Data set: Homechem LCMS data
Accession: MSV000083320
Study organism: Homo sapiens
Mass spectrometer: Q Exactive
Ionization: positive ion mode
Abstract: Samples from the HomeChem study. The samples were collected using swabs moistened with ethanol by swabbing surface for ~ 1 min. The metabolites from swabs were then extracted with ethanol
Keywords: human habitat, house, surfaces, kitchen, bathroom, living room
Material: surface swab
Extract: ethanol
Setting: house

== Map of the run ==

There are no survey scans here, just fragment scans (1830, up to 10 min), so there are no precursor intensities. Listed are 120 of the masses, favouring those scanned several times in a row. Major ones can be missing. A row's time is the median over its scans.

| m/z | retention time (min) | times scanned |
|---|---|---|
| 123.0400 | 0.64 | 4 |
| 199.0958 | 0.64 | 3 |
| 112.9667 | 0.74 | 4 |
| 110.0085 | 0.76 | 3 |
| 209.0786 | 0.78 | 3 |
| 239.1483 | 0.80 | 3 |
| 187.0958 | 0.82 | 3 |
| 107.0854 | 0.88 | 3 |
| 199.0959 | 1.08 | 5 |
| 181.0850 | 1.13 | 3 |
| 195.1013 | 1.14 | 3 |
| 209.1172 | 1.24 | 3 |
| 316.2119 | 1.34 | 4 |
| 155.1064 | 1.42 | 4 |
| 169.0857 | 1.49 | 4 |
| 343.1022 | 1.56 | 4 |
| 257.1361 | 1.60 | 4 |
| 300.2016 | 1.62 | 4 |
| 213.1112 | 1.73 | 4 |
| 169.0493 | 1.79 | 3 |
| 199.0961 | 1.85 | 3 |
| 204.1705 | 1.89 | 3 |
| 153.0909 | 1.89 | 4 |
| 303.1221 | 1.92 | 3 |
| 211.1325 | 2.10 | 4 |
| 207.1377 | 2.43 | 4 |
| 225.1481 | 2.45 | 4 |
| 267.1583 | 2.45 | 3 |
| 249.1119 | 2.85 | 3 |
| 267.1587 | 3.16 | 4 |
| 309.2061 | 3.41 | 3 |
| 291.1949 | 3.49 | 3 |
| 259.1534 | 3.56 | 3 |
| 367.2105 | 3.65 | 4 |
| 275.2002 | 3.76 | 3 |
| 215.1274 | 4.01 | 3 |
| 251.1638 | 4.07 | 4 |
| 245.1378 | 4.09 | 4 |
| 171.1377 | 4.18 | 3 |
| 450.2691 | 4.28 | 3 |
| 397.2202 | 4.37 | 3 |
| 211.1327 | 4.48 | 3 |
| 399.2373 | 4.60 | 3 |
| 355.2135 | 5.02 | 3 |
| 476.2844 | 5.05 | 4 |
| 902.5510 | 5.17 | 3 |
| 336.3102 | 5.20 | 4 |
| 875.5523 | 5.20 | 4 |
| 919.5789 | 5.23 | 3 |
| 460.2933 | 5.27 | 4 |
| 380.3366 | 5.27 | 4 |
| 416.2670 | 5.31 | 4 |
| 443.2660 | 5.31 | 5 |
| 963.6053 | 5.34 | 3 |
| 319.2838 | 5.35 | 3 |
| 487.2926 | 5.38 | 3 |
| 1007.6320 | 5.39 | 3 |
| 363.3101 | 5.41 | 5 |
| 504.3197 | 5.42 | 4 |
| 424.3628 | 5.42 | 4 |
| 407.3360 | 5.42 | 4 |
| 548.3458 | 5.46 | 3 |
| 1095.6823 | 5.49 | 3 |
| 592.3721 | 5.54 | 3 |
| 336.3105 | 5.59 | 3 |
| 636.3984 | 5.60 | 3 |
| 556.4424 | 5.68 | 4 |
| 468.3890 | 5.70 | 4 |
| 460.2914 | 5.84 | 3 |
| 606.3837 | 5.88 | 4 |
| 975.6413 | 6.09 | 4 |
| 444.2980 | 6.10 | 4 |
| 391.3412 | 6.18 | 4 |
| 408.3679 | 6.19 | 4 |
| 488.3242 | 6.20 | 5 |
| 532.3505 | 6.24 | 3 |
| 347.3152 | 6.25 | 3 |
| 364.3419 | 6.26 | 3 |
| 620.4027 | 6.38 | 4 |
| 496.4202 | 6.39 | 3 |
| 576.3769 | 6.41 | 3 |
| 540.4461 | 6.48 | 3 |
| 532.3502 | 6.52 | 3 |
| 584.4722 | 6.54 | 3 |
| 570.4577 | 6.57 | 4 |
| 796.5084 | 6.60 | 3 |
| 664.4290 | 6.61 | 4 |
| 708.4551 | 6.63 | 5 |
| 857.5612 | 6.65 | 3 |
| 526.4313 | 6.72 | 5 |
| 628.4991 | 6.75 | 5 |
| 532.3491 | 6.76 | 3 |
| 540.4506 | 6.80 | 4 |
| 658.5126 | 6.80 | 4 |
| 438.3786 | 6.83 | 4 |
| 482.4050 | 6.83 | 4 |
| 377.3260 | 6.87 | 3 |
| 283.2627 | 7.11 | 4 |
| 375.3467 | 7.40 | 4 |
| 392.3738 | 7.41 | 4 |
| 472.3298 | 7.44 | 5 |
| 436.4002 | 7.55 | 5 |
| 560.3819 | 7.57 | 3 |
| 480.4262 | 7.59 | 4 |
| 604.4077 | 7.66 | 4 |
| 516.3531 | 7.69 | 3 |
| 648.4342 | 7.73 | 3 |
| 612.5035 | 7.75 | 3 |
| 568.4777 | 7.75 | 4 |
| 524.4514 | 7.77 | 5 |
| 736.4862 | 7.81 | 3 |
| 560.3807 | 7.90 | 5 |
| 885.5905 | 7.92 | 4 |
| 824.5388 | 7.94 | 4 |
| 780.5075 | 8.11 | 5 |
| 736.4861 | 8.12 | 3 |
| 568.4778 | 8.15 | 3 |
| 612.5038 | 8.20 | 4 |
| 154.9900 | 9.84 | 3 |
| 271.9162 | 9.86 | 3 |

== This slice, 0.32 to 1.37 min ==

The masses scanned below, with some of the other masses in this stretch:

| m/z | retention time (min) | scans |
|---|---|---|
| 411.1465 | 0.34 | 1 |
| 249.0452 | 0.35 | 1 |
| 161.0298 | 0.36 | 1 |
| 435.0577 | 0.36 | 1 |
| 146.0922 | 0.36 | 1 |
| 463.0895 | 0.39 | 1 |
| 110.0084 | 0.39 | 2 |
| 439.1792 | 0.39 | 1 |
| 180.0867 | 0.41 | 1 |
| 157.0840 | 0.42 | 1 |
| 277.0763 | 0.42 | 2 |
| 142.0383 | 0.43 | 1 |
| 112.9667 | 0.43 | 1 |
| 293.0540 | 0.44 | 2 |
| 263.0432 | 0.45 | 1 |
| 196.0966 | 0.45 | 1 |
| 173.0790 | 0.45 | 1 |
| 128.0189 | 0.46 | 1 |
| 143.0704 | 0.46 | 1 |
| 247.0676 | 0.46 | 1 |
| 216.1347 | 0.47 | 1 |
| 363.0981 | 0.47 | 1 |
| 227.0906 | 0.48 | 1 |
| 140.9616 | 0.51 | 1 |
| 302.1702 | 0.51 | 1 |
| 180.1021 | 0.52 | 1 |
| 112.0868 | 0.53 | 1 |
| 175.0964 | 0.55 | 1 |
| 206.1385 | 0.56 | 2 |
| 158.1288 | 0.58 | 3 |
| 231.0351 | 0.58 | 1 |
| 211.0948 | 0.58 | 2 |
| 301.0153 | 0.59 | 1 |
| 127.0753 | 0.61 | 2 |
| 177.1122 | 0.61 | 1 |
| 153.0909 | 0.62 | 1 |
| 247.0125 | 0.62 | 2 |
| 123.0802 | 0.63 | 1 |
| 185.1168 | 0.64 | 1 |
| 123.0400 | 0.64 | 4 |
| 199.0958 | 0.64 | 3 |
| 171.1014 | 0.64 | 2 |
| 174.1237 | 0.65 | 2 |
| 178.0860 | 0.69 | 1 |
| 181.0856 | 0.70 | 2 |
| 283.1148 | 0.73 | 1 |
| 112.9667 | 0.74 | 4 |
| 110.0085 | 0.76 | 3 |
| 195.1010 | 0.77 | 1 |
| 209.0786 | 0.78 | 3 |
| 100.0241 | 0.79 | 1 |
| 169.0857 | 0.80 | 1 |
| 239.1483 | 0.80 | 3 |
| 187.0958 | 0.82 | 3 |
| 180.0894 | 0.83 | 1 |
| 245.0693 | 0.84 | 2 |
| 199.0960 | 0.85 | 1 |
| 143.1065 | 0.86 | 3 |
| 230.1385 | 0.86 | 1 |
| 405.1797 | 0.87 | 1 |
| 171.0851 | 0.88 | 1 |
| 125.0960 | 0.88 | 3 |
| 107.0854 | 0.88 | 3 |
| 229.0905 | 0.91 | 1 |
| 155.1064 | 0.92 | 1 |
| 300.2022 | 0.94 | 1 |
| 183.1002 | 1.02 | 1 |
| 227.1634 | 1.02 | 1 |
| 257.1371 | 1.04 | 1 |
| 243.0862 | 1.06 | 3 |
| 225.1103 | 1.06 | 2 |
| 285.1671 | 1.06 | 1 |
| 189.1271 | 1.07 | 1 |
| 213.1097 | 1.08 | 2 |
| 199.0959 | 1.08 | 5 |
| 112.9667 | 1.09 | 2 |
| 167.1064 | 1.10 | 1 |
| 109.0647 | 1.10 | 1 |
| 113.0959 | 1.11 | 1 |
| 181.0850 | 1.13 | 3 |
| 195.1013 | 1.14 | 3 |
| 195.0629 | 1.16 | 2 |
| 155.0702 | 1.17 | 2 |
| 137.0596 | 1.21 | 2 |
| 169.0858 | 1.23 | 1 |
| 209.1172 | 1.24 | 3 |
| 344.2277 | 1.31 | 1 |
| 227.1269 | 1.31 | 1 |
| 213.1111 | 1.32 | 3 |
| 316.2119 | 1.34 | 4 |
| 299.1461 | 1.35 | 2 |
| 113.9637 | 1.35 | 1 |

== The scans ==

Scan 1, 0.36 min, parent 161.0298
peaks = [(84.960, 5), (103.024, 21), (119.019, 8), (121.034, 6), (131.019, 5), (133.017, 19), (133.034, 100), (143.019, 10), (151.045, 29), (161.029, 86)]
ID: Probably not a sample metabolite as such: magnesium adduct ion, MgC4H9O5+. A better scan would help confirm this. (p = 0.89)

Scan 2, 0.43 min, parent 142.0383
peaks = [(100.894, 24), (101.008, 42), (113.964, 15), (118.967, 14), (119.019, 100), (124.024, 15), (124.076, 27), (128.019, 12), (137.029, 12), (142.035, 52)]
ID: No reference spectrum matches. Formula: undetermined.

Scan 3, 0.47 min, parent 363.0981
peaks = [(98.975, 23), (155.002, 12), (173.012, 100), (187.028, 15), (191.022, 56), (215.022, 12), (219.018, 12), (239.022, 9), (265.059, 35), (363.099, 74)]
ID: Likely metal adduct ion. (p = 0.56)

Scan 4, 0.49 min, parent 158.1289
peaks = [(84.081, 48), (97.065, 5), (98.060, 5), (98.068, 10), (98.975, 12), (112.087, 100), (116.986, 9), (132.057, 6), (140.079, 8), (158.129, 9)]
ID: Tentative composition C7H16N3O+. (p = 0.81).
Peak assignments:
158.129 C7H16N3O+ (precursor)
112.087 C5H10N3+ loss of C2H6O
98.060 C5H8NO+ loss of C2H8N2
97.065 C6H9O+ loss of CH7N3
84.081 C5H10N+ loss of C2H6N2O

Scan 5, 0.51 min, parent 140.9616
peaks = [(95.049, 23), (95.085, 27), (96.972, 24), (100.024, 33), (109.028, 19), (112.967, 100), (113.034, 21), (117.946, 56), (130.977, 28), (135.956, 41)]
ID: Likely inorganic or metal-containing ion. (p = 0.80)

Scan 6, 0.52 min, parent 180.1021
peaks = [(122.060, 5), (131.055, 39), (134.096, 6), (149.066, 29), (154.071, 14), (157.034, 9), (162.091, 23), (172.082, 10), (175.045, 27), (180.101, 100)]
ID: The ion is C10H14NO2+.

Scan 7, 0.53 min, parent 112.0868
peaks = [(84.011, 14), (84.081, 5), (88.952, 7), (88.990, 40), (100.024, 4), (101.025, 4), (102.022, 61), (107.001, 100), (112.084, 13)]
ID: The ion is C5H10N3+. Much of the strong signal is not assigned to this ion.

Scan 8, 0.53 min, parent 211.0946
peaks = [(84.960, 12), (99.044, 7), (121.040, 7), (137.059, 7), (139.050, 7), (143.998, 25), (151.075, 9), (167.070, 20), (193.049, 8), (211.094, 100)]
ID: Tentative composition C9H16NaO4+. A better scan would help confirm this.

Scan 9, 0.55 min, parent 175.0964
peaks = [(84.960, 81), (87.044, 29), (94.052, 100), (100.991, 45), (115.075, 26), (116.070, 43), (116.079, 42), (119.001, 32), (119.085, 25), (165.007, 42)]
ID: Tentative composition C8H15O4+.

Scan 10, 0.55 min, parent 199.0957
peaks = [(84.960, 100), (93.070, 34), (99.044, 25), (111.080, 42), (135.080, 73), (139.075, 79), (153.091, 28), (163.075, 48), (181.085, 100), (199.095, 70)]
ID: C10H15O4+; most likely C10H14O4 as [M+H]+. No structure assigned. (p = 0.71).
Peak assignments:
199.095 C10H15O4+ (precursor)
181.085 C10H13O3+ loss of H2O
163.075 C10H11O2+ loss of 2 H2O
153.091 C9H13O2+ loss of CH2O2
139.075 C8H11O2+ loss of C2H4O2
135.080 C9H11O+ loss of CH2O2 + H2O
111.080 C7H11O+ loss of C3H4O3
99.044 C5H7O2+ loss of C5H8O2
93.070 C7H9+ loss of C3H6O4
Structure candidates for C10H14O4 [M+H]+, most likely first:
1-(2-methyl-5-oxooxolan-2-yl)pentane-1,4-dione, CC(=O)CCC(=O)C1(C)CCC(=O)O1 10%
2-[5-oxo-2-(3-oxobutyl)oxolan-2-yl]acetaldehyde, CC(=O)CCC1(CC=O)CCC(=O)O1 3%
none of these 87%

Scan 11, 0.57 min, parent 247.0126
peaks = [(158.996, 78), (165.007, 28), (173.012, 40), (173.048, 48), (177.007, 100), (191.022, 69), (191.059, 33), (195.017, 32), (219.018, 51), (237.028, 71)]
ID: Likely metal adduct ion. (p = 0.63)

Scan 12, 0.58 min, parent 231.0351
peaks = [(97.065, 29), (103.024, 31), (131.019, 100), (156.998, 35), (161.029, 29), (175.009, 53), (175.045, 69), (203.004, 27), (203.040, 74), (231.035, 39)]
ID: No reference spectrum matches. Formula: undetermined. Neutral losses: CO to 203.040, C2H4 to 203.004.

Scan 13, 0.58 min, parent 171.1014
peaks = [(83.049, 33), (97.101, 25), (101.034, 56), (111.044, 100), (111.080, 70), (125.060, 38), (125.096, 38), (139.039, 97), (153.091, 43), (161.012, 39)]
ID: C9H15O3+; most likely C9H14O3 as [M+H]+. No structure assigned. (p = 0.84).
Peak assignments:
153.091 C9H13O2+ loss of H2O
125.096 C8H13O+ loss of CH2O2
125.060 C7H9O2+ loss of C2H6O
111.080 C7H11O+ loss of C2H4O2
111.044 C6H7O2+ loss of C3H8O
97.101 C7H13+ loss of C2H2O3
83.049 C5H7O+ loss of C4H8O2
Structure candidates for C9H14O3 [M+H]+, most likely first:
4-hydroxybut-2-enyl 2-methylbut-2-enoate, CC=C(C)C(=O)OCC=CCO 15%
4-hydroxybut-2-enyl 3-methylbut-2-enoate, CC(C)=CC(=O)OCC=CCO 6%
none of these 79%

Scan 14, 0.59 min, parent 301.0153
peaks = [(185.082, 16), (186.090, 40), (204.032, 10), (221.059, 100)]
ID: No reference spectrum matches. Ranked ion formulas (unconfirmed): C10H10ClN4O3S+ 0.43. Neutral losses: SO3 to 221.059.

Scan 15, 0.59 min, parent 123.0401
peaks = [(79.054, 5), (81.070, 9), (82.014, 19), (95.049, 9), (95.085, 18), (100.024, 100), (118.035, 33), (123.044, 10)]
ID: Probably not a sample metabolite as such: magnesium adduct ion, MgC4H7N2O+. (p = 0.92)

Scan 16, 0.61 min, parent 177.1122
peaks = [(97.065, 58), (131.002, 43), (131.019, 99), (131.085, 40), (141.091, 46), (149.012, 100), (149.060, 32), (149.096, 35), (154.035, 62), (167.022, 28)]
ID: C8H17O4+; most likely C8H16O4 as [M+H]+. No structure assigned. Much of the strong signal is not assigned to this ion.

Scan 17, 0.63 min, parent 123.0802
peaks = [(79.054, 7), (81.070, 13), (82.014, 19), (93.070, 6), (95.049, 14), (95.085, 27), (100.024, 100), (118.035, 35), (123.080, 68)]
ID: The ion is C8H11O+. Much of the strong signal is not assigned to this ion.

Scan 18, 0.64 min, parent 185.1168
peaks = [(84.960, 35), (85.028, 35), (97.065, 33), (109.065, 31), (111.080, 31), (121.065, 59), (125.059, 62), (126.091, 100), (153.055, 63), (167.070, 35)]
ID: C10H17O3+; most likely C10H16O3 as [M+H]+. No structure assigned. (p = 0.78).
Peak assignments:
125.059 C7H9O2+ loss of C3H8O
121.065 C8H9O+
111.080 C7H11O+ loss of C3H6O2
109.065 C7H9O+ loss of C3H8O2
97.065 C6H9O+ loss of C4H8O2
85.028 C4H5O2+ loss of C6H12O

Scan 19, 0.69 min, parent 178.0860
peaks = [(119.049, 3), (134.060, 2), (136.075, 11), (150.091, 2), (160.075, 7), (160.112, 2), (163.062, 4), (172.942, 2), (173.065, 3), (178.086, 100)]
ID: C10H12NO2+; most likely C10H11NO2 as [M+H]+. No structure assigned. (p = 0.88).
Peak assignments:
178.086 C10H12NO2+ (precursor)
163.062 C9H9NO2+•
160.075 C10H10NO+ loss of H2O
150.091 C9H12NO+ loss of CO
136.075 C8H10NO+ loss of C2H2O
134.060 C8H8NO+ loss of C2H4O
119.049 C8H7O+ loss of C2H5NO
Structure candidates for C10H11NO2 [M+H]+, most likely first:
5-Hydroxytryptophol, OCCc1c[nH]c2ccc(O)cc12 14%
none of these 86%

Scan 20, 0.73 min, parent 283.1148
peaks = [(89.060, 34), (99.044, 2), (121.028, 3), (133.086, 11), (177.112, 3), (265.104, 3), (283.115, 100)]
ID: Tentative composition C12H20NaO6+. A better scan would help confirm this. (p = 0.79).
Peak assignments:
283.115 C12H20NaO6+ (precursor)
265.104 C12H18NaO5+ loss of H2O
177.112 C8H17O4+ loss of C4H3NaO2
133.086 C6H13O3+ loss of C6H7NaO3
121.028 C7H5O2+
99.044 C5H7O2+ loss of C7H13NaO4
89.060 C4H9O2+ loss of C8H11NaO4

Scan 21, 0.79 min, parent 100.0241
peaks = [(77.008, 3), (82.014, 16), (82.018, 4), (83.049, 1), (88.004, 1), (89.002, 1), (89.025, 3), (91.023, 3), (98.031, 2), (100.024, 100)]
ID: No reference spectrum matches. Formula: undetermined. Neutral losses: H2O to 82.014.

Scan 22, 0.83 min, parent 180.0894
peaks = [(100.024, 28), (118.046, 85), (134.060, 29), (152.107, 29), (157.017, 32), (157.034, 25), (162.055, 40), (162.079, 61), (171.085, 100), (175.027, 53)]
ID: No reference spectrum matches. Formula: undetermined. Neutral losses: H2O to 162.079.

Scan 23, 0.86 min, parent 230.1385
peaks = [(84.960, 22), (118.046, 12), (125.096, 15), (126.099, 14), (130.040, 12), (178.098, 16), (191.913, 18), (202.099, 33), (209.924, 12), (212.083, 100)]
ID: The ion is C11H20NO4+. A better scan would help confirm this.

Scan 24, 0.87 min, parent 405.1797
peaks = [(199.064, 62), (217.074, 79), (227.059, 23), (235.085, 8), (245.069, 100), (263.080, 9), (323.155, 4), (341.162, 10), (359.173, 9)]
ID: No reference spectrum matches. Ranked ion formulas (unconfirmed): C16H29N4O6S+ 0.28.

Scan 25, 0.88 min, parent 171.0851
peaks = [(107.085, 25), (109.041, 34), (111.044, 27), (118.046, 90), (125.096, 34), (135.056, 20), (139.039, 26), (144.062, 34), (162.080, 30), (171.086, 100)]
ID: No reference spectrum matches. Formula: undetermined. Low-mass fragments fit 125.096 C8H13O+, 107.085 C8H11+.

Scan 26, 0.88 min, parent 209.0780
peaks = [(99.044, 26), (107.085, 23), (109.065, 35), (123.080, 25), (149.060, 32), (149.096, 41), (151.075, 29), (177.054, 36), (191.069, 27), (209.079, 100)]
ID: C9H14NaO4+; most likely C9H14O4 as [M+Na]+. No structure assigned. Another ion of the same compound would help confirm this. (p = 0.87).
Peak assignments:
209.079 C9H14NaO4+ (precursor)
151.075 C9H11O2+
149.060 C9H9O2+
123.080 C8H11O+ loss of CH3NaO3
109.065 C7H9O+ loss of C2H5NaO3
107.085 C8H11+ loss of CH3NaO4
99.044 C5H7O2+ loss of C4H7NaO2

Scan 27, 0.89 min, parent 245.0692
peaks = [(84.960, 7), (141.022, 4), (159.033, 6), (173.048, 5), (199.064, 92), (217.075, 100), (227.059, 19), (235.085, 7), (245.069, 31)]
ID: Likely metal adduct ion. (p = 0.85)

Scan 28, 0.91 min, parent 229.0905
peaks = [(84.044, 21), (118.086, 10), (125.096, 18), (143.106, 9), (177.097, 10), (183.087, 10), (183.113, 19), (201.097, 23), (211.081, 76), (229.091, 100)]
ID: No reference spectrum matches. Formula: undetermined. Neutral losses: H2O to 211.081, CO to 201.097. Low-mass fragments fit 143.106 C8H15O2+, 125.096 C8H13O+.

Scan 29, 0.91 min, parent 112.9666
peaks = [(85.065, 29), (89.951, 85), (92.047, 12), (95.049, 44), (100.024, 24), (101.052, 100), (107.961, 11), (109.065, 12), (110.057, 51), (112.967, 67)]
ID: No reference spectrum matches. Formula: undetermined.

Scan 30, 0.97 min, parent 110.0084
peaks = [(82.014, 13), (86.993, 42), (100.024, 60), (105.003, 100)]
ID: Probably not a sample metabolite as such: magnesium adduct ion, MgC3H4NO2+. (p = 0.96)

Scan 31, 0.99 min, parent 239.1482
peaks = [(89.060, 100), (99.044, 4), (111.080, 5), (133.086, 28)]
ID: [M+H]+ of C10H22O6, probably pentaethylene glycol, OCCOCCOCCOCCOCCO. (p = 0.85). Likely class: Organooxygen compounds.
Peak assignments:
133.086 C6H13O3+ from *CCOCCOCCO
111.080 C7H11O+
99.044 C5H7O2+
89.060 C4H9O2+ from *CCOCCO
Structure candidates for C10H22O6 [M+H]+, most likely first:
pentaethylene glycol, OCCOCCOCCOCCOCCO 85%
none of these 15%

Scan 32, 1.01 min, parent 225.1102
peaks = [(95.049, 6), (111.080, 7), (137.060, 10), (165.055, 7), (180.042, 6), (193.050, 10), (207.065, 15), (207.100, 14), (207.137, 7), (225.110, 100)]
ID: Tentative composition C10H18NaO4+. A better scan would help confirm this. (p = 0.70).
Peak assignments:
225.110 C10H18NaO4+ (precursor)
137.060 C8H9O2+
111.080 C7H11O+ loss of C3H7NaO3
95.049 C6H7O+

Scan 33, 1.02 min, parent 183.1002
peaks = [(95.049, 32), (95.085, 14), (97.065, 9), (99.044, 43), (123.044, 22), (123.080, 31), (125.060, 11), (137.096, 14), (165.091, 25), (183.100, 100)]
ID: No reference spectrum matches. Formula: undetermined. Neutral losses: H2O to 165.091, C2H4O2 to 123.080. Low-mass fragments fit 137.096 C9H13O+, 125.060 C7H9O2+, 123.080 C8H11O+, 123.044 C7H7O2+, 99.044 C5H7O2+, 97.065 C6H9O+, 95.085 C7H11+, 95.049 C6H7O+.

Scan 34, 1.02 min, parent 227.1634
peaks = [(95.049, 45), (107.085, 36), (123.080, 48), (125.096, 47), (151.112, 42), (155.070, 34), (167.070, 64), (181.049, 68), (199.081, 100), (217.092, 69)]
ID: C13H23O3+; most likely C13H22O3 as [M+H]+. No structure assigned. A better scan would help confirm this. (p = 0.90).
Peak assignments:
155.070 C8H11O3+ loss of C5H12
151.112 C10H15O+ loss of C3H8O2
125.096 C8H13O+ loss of C5H10O2
123.080 C8H11O+ loss of C5H12O2
107.085 C8H11+ loss of C5H12O3
95.049 C6H7O+ loss of C7H16O2

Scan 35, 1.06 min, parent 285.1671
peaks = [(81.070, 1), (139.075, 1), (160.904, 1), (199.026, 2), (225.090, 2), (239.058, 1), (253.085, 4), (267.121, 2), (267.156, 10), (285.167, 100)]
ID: Tentative composition C13H26NaO5+. (p = 0.68).
Peak assignments:
285.167 C13H26NaO5+ (precursor)
267.156 C13H24NaO4+ loss of H2O
139.075 C8H11O2+
81.070 C6H9+

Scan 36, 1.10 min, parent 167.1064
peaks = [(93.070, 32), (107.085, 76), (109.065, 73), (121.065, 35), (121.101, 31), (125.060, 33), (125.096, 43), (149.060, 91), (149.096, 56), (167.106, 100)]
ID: The ion is C10H15O2+. (p = 1.00).
Peak assignments:
167.106 C10H15O2+ (precursor)
149.096 C10H13O+ loss of H2O
125.096 C8H13O+ loss of C2H2O
125.060 C7H9O2+ loss of C3H6
121.101 C9H13+ loss of CH2O2
121.065 C8H9O+ loss of C2H6O
109.065 C7H9O+ loss of C3H6O
107.085 C8H11+ loss of C2H4O2
93.070 C7H9+ loss of C3H6O2

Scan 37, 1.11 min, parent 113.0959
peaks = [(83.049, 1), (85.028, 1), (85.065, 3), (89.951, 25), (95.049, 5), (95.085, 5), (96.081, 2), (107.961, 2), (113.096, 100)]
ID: Tentative composition C7H13O+.

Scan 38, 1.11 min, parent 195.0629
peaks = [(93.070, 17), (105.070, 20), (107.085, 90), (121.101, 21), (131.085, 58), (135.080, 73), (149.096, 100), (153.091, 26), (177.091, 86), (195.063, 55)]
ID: Tentative composition C8H12NaO4+.

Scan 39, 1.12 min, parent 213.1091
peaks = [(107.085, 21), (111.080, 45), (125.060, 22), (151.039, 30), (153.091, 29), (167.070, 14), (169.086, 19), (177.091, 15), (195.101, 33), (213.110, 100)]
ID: Tentative composition C9H18NaO4+. A better scan would help confirm this.

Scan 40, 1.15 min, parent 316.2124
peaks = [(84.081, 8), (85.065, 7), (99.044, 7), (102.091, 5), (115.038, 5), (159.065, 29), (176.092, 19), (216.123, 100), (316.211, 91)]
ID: [M+H]+ of C16H29NO5; best candidate, uncertain: COC(=O)CCC(=O)OCCN1C(C)(C)CC(O)CC1(C)C. (p = 0.65).
Peak assignments:
316.211 C16H30NO5+ (precursor)
216.123 C10H18NO4+ loss of C6H12O
176.092 C7H14NO4+ loss of C9H16O
159.065 C7H11O4+ loss of C9H19NO
115.038 C5H7O3+
102.091 C5H12NO+
99.044 C5H7O2+
85.065 C5H9O+
84.081 C5H10N+
Structure candidates for C16H29NO5 [M+H]+, most likely first:
COC(=O)CCC(=O)OCCN1C(C)(C)CC(O)CC1(C)C 65%
C=C(CC(=O)OC)OOCCN1C(C)(C)CC(O)CC1(C)C 6%
COC(=O)CCC(=O)OCCN1C(C)(C)CCC(O)C1(C)C 3%
none of these 26%

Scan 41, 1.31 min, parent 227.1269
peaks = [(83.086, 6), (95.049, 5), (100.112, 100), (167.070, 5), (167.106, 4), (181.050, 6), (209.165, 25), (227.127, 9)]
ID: C12H19O4+; most likely C12H18O4 as [M+H]+. No structure assigned. Much of the strong signal is not assigned to this ion.

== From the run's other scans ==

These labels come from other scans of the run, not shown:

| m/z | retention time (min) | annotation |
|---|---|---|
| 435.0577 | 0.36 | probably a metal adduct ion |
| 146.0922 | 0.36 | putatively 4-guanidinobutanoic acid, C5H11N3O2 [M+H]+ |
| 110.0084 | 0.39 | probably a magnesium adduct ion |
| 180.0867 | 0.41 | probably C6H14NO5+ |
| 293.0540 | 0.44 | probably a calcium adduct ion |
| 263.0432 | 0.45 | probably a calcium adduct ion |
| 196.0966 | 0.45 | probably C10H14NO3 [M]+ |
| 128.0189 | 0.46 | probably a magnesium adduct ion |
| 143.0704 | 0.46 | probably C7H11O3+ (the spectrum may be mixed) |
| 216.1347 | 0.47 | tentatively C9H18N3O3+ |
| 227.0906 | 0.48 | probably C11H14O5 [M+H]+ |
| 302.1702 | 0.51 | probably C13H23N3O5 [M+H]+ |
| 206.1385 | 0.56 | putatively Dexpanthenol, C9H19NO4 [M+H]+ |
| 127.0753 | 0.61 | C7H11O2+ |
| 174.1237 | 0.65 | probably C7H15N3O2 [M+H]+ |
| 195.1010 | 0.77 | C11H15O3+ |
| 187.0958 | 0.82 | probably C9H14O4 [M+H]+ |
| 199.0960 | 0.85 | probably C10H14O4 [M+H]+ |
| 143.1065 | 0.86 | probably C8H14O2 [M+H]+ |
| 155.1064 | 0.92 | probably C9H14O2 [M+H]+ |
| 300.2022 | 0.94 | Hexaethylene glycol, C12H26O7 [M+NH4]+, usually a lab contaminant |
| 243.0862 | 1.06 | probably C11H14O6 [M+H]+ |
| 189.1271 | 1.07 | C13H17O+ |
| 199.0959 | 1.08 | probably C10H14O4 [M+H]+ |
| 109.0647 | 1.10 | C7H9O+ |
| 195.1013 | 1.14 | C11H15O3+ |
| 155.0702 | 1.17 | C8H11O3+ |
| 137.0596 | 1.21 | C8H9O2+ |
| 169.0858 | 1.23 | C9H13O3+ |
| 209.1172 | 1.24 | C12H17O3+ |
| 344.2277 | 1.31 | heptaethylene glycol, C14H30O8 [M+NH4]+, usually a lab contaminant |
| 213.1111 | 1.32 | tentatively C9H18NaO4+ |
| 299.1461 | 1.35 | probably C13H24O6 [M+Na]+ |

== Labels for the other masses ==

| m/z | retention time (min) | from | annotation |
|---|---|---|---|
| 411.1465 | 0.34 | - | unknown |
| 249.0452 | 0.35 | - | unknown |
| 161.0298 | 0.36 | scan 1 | probably a magnesium adduct ion |
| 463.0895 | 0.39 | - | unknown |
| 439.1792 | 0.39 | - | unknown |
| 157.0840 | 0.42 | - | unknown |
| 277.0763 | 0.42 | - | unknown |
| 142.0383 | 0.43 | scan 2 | unknown |
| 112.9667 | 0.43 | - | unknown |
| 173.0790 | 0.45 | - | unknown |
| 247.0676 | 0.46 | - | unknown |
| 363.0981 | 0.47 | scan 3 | probably a metal adduct ion |
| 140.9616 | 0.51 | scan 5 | probably an inorganic or metal-containing ion |
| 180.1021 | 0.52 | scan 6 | probably C10H14NO2+ |
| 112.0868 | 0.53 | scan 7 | probably C5H10N3+ (the spectrum may be mixed) |
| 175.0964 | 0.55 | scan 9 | tentatively C8H15O4+ |
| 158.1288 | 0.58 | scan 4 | tentatively C7H16N3O+ |
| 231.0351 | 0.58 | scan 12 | unknown |
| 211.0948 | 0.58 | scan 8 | tentatively C9H16NaO4+ |
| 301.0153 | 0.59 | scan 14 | unknown |
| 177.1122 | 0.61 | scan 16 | probably C8H16O4 [M+H]+ (the spectrum may be mixed) |
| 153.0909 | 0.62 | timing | probably [M+H-H2O]+ of the molecule that gives 171.1014 (C9H14O3) |
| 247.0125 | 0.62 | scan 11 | probably a metal adduct ion |
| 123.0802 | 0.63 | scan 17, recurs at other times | probably C8H11O+ (the spectrum may be mixed) (perhaps background, or a peak's tail) |
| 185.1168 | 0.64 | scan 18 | probably C10H16O3 [M+H]+ |
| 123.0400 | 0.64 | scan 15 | probably a magnesium adduct ion |
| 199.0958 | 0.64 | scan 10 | probably C10H14O4 [M+H]+ |
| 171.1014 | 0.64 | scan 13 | probably C9H14O3 [M+H]+ |
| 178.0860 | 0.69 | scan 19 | probably C10H11NO2 [M+H]+ |
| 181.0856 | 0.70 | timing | probably [M+H-H2O]+ of the molecule that gives 199.0958 (C10H14O4) |
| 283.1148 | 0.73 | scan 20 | tentatively C12H20NaO6+ |
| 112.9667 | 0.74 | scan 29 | unknown |
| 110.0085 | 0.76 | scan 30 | probably a magnesium adduct ion |
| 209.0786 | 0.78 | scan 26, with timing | probably [M+Na]+ of the molecule that gives 187.0958 (C9H14O4) |
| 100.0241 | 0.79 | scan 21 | unknown |
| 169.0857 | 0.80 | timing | probably [M+H-H2O]+ of the molecule that gives 187.0958 (C9H14O4) |
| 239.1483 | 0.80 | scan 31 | likely pentaethylene glycol, C10H22O6 [M+H]+, usually a lab contaminant |
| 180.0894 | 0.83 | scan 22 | unknown |
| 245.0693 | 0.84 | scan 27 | probably a metal adduct ion |
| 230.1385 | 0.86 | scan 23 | probably C11H20NO4+ |
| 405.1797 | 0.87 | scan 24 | unknown |
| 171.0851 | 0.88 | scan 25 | unknown |
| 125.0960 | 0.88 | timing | probably [M+H-H2O]+ of the molecule that gives 143.1065 (C8H14O2) |
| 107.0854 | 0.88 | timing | probably [M+H-2H2O]+ of the molecule that gives 143.1065 (C8H14O2) |
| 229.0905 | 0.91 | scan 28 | unknown |
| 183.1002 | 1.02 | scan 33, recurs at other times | unknown (perhaps background, or a peak's tail) |
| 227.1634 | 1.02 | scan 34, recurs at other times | probably C13H22O3 [M+H]+ (perhaps background, or a peak's tail) |
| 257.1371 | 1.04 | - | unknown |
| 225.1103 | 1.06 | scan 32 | tentatively C10H18NaO4+ |
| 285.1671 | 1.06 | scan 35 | tentatively C13H26NaO5+ |
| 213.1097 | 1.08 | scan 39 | tentatively C9H18NaO4+ |
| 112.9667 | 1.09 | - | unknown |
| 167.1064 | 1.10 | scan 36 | C10H15O2+ |
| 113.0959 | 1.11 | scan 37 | tentatively C7H13O+ |
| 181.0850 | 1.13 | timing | probably [M+H-H2O]+ of the molecule that gives 199.0959 (C10H14O4) |
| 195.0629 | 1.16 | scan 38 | tentatively C8H12NaO4+ |
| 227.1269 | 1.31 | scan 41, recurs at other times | probably C12H18O4 [M+H]+ (the spectrum may be mixed) (perhaps background, or a peak's tail) |
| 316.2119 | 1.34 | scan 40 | tentatively COC(=O)CCC(=O)OCCN1C(C)(C)CC(O)CC1(C)C, C16H29NO5 [M+H]+, usually a lab contaminant |
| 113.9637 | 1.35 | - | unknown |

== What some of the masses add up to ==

- At 0.64 min, 2 masses probably come from one molecule, C10H14O4: 199.0958 [M+H]+ and 181.0856 [M+H-H2O]+.
- At 0.64 min, 2 masses probably come from one molecule, C9H14O3: 171.1014 [M+H]+ and 153.0909 [M+H-H2O]+.
- At 0.82 min, 3 masses probably come from one molecule, C9H14O4: 187.0958 [M+H]+, 209.0786 [M+Na]+ and 169.0857 [M+H-H2O]+.
- At 0.86 min, 3 masses probably come from one molecule, C8H14O2: 143.1065 [M+H]+, 125.0960 [M+H-H2O]+ and 107.0854 [M+H-2H2O]+.
- At 1.08 min, 2 masses probably come from one molecule, C10H14O4: 199.0959 [M+H]+ and 181.0850 [M+H-H2O]+.